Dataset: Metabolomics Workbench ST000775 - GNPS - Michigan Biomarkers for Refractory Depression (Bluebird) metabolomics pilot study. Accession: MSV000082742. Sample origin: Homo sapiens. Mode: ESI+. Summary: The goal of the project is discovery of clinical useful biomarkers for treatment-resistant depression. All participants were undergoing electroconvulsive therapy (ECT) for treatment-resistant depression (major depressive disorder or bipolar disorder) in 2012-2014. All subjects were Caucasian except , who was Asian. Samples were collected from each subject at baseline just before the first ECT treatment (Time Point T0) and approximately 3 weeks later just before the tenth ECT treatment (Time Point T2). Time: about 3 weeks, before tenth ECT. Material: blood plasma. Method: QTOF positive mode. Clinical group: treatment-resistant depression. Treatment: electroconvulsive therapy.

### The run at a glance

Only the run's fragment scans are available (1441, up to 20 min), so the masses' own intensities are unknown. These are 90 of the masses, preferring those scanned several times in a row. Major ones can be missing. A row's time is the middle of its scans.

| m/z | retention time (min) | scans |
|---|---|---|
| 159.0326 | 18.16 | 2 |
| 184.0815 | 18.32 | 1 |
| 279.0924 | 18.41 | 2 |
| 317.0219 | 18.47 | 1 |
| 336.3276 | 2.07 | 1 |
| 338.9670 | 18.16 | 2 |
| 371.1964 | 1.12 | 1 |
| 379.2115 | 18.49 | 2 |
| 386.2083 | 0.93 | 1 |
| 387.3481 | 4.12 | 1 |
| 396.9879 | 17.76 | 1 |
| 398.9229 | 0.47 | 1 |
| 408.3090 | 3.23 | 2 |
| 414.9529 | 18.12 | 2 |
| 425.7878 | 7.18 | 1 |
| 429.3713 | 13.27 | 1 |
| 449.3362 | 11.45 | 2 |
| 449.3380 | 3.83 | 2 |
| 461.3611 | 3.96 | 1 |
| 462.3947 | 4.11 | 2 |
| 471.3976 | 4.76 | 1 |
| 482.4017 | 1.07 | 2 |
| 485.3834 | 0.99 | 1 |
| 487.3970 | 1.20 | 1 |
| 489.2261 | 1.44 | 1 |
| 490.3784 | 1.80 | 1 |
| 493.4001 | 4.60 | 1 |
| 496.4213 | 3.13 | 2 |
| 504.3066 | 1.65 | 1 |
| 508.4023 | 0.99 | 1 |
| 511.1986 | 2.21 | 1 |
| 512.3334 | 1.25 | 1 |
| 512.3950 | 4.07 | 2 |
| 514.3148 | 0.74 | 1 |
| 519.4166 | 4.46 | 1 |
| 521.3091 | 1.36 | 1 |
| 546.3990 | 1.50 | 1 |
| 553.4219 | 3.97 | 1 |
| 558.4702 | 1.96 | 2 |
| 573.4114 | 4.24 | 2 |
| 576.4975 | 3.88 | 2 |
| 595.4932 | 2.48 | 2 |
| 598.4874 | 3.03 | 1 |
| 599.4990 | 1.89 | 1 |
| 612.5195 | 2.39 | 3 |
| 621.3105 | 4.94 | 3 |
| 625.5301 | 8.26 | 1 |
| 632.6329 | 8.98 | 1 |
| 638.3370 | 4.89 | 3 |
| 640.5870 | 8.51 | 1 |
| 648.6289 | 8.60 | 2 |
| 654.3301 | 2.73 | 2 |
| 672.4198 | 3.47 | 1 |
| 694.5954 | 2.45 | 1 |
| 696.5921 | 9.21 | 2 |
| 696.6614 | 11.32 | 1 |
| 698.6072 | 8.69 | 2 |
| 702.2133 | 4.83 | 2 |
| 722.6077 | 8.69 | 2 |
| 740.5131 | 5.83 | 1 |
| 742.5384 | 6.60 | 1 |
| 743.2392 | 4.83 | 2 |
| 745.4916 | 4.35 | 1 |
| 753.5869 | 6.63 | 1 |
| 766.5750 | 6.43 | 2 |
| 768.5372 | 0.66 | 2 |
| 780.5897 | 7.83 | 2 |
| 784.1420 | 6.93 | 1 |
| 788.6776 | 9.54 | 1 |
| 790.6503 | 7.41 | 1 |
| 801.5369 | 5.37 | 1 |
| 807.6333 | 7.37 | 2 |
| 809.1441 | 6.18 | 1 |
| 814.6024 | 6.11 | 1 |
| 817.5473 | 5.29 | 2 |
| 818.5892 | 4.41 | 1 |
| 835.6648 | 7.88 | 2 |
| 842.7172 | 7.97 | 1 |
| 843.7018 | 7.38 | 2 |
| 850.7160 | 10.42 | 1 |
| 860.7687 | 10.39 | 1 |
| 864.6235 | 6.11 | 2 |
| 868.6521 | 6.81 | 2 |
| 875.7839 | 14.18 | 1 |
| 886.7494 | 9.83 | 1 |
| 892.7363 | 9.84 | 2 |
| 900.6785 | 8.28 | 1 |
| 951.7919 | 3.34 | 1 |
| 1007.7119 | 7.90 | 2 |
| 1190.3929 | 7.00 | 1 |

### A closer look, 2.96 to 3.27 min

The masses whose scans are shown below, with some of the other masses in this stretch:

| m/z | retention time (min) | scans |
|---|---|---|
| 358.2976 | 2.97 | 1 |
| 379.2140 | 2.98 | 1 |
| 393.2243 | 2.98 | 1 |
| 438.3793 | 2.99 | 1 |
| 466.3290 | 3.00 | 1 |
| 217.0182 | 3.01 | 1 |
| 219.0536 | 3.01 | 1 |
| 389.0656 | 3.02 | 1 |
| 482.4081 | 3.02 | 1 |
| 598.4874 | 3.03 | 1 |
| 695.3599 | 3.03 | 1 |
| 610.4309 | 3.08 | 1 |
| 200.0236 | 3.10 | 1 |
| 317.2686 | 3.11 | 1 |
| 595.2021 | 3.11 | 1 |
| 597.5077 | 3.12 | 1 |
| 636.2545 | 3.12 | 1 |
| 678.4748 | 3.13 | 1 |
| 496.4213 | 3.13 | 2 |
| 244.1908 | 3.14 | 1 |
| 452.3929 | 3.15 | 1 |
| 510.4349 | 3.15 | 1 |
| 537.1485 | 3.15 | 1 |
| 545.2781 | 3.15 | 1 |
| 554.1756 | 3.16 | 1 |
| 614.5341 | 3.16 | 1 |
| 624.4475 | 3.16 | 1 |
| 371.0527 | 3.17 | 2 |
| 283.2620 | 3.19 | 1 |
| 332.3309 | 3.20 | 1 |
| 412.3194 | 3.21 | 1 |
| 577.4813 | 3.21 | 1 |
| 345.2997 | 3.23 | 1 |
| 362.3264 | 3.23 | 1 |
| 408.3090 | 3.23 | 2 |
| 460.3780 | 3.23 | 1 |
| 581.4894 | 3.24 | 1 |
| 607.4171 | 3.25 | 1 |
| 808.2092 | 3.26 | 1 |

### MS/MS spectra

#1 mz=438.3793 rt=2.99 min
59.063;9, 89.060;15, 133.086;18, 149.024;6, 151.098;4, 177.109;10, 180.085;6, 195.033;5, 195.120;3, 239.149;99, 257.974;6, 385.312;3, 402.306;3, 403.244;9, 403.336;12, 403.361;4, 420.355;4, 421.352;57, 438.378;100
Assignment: Likely formula C23H48O6 ([M+NH4]+, ion C23H52NO6+). (p = 0.91). Likely class: Organooxygen compounds. This scan alone may not settle the call.
Possible structures for C23H48O6 [M+NH4]+ (probability): 2-[2-[2-[2-(2-tridecoxyethoxy)ethoxy]ethoxy]ethoxy]ethanol, CCCCCCCCCCCCCOCCOCCOCCOCCOCCO (0.34); other (0.66)
Assigned peaks: m/z 239.149 C10H23O6+ (loss of C13H29N); m/z 421.352 C23H49O6+ (loss of NH3); m/z 438.378 precursor

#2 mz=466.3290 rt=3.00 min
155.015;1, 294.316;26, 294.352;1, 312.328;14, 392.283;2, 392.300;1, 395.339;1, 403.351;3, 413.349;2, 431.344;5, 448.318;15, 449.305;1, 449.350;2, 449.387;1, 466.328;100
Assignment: Likely formula C23H48NO6P ([M+H]+, ion C23H49NO6P+). (p = 0.95).
Assigned peaks: m/z 294.316 C20H40N+ (loss of C3H9O6P); m/z 312.328 C20H42NO+ (loss of C3H7O5P); m/z 448.318 C23H47NO5P+ (loss of H2O); m/z 466.328 precursor

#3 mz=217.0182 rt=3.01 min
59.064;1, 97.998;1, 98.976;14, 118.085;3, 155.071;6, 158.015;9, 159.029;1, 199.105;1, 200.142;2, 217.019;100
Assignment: Probably not a sample metabolite as such: iron adduct ion, FeC10H11NO+. (p = 0.55)

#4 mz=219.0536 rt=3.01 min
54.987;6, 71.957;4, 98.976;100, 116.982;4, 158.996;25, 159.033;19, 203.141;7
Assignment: Likely metal adduct ion. (p = 0.60)

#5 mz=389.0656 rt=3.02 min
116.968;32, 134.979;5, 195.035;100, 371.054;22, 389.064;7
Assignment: The ion at 195.035 would be the monomer if this is a proton-bound dimer.

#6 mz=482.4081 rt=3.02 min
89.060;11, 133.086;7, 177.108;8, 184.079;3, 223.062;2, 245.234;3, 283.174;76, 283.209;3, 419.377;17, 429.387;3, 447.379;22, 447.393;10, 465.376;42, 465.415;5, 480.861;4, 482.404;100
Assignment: Likely formula C25H52O7 ([M+NH4]+, ion C25H56NO7+). This scan alone may not settle the call. (p = 0.87).
Possible structures for C25H52O7 [M+NH4]+ (probability): CCCCCCCCCCCCCOCCOCCOCCOCCOCCOCCO (0.21); CCCCCCCCCCCC(C)OCCOCCOCCOCCOCCOCCO (in silico) (0.07); other (0.72)
Assigned peaks: m/z 283.174 C12H27O7+ (loss of C13H29N); m/z 482.404 precursor

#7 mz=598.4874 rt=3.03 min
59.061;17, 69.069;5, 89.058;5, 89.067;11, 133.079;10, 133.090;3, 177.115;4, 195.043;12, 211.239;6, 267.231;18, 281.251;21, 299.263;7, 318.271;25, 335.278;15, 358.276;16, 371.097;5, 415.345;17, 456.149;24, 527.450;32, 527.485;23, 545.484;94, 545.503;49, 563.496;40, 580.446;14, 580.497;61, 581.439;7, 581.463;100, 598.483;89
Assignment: Mass differences fit NH3 to 581.463. By mass alone: 59.061 C2H7N2+.

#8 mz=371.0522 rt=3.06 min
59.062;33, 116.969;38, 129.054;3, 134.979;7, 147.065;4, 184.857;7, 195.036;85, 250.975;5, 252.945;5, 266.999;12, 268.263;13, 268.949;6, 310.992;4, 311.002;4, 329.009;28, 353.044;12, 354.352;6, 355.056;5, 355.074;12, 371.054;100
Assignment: Likely metal adduct ion. This scan alone may not settle the call. (p = 0.70)

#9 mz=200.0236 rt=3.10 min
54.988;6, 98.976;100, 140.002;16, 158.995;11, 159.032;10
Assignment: Probably not a sample metabolite as such: calcium adduct ion, CaC6H10NO4+. (p = 0.80)

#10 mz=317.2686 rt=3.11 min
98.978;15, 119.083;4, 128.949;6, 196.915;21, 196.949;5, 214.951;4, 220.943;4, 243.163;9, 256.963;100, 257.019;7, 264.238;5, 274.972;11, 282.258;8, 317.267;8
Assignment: Likely formula C18H36O4 ([M+H]+, ion C18H37O4+). Much of the strong signal is not assigned to this ion.

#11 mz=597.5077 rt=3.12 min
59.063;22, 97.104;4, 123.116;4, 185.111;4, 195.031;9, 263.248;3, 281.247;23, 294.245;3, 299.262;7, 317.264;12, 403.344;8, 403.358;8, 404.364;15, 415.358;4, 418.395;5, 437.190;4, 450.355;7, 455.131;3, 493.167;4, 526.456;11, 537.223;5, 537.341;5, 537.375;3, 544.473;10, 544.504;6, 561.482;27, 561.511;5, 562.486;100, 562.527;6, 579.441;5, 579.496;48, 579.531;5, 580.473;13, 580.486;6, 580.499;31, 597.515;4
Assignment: Tentative composition C36H69O6+. This scan alone may not settle the call.

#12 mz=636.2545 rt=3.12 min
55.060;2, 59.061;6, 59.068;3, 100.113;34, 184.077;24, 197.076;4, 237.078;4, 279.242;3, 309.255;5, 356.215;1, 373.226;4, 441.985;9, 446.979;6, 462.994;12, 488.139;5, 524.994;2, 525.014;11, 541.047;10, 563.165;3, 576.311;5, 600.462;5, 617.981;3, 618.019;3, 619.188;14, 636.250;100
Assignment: By mass alone: 100.113 C6H14N+, 59.061 C2H7N2+.

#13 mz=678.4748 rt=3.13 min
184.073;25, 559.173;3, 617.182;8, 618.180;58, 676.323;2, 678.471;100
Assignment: Tentative composition C35H69NO9P+.

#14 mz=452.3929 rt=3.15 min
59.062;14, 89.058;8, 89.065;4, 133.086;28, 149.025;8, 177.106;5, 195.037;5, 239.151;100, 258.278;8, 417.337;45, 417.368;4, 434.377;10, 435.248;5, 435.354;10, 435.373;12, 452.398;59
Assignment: Likely formula C24H50O6 ([M+NH4]+, ion C24H54NO6+). (p = 0.90). Likely class: Organooxygen compounds. This scan alone may not settle the call.
Possible structures for C24H50O6 [M+NH4]+ (probability): CCCCCCCCCCCCCCOCCOCCOCCOCCOCCO (0.48); other (0.52)
Assigned peaks: m/z 239.151 C10H23O6+; m/z 452.398 precursor

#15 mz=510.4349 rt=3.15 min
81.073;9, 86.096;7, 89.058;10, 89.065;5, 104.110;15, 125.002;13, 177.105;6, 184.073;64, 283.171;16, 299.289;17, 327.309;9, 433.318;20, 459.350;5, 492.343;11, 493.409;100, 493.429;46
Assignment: Mass differences fit NH3 to 493.409. By mass alone: 86.096 C5H12N+.

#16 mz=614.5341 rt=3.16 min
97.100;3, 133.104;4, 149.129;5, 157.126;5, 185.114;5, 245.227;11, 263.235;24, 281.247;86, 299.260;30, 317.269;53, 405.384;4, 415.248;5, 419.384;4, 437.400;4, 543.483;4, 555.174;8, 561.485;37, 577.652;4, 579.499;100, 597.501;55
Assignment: Likely formula C36H68O6 ([M+NH4]+, ion C36H72NO6+). (p = 0.88).
Assigned peaks: m/z 245.227 C18H29+; m/z 281.247 C18H33O2+; m/z 299.260 C18H35O3+; m/z 317.269 C18H37O4+; m/z 579.499 C36H67O5+ (loss of H2O + NH3)

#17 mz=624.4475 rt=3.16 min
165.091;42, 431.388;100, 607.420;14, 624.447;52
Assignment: Likely formula C35H58O8 ([M+NH4]+, ion C35H62NO8+). (p = 1.00). Likely class: Prenol lipids.
Possible structures for C35H58O8 [M+NH4]+ (probability): Cc1c(C)c2c(c(C)c1OC1OC(C(=O)O)C(O)C(O)C1O)CCC(C)(CCCC(C)CCCC(C)CCCC(C)C)O2 (in silico) (0.23); other (0.77)
Assigned peaks: m/z 165.091 C10H13O2+; m/z 431.388 C29H51O2+ (loss of C6H11NO6); m/z 607.420 C35H59O8+ (loss of NH3); m/z 624.447 precursor

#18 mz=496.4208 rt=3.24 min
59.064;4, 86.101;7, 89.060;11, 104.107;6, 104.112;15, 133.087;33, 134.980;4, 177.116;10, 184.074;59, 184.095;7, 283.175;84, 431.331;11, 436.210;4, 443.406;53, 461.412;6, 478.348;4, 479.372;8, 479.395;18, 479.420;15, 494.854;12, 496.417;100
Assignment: Mass differences fit NH3 to 479.395. By mass alone: 133.087 C6H13O3+, 104.107 C5H14NO+, 89.060 C4H9O2+.

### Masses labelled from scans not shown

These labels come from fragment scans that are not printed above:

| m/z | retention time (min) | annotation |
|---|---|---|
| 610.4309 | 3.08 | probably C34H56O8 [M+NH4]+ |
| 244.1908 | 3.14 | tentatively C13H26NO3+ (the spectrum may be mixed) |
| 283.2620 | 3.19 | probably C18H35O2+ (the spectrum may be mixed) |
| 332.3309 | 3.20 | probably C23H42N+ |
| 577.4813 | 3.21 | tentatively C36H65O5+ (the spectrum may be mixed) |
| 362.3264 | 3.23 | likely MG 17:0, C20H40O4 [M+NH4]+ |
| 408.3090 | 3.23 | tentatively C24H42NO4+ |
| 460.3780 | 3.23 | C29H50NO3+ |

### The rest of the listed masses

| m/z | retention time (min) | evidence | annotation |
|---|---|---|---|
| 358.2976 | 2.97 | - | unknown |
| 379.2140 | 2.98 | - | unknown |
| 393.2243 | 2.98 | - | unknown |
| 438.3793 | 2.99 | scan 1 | probably C23H48O6 [M+NH4]+ |
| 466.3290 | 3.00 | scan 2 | probably C23H48NO6P [M+H]+ |
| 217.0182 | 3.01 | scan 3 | probably an iron adduct ion |
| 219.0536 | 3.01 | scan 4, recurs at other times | probably a metal adduct ion (perhaps background, or a peak's tail) |
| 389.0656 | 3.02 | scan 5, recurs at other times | unknown (perhaps background, or a peak's tail) |
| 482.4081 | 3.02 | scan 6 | probably C25H52O7 [M+NH4]+ |
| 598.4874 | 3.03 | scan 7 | unknown |
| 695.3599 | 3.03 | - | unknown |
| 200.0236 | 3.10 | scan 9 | probably a calcium adduct ion |
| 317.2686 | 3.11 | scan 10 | probably C18H36O4 [M+H]+ (the spectrum may be mixed) |
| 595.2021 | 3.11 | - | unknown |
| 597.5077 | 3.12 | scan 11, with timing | probably [M+H]+ of the molecule that gives 614.5341 (C36H68O6) |
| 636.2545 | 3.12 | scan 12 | unknown |
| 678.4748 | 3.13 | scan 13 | tentatively C35H69NO9P+ |
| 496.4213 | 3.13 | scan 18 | unknown |
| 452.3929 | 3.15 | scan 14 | probably C24H50O6 [M+NH4]+ |
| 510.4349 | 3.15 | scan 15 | unknown |
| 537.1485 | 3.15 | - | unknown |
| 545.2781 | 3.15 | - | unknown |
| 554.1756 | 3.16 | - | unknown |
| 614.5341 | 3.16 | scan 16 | probably C36H68O6 [M+NH4]+ |
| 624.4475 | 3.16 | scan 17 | probably C35H58O8 [M+NH4]+ |
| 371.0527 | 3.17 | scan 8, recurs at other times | probably a metal adduct ion (perhaps background, or a peak's tail) |
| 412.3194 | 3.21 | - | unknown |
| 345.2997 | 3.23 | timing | probably [M+H]+ of the molecule that gives 362.3264 (likely MG 17:0) |
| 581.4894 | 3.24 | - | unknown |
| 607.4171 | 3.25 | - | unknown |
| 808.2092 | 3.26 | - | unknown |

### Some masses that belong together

- At 3.16 min, 2 masses probably come from one molecule, C36H68O6: 614.5341 [M+NH4]+ and 597.5077 [M+H]+.
- At 3.23 min, 2 masses probably come from one molecule, likely MG 17:0 (C20H40O4): 362.3264 [M+NH4]+ and 345.2997 [M+H]+.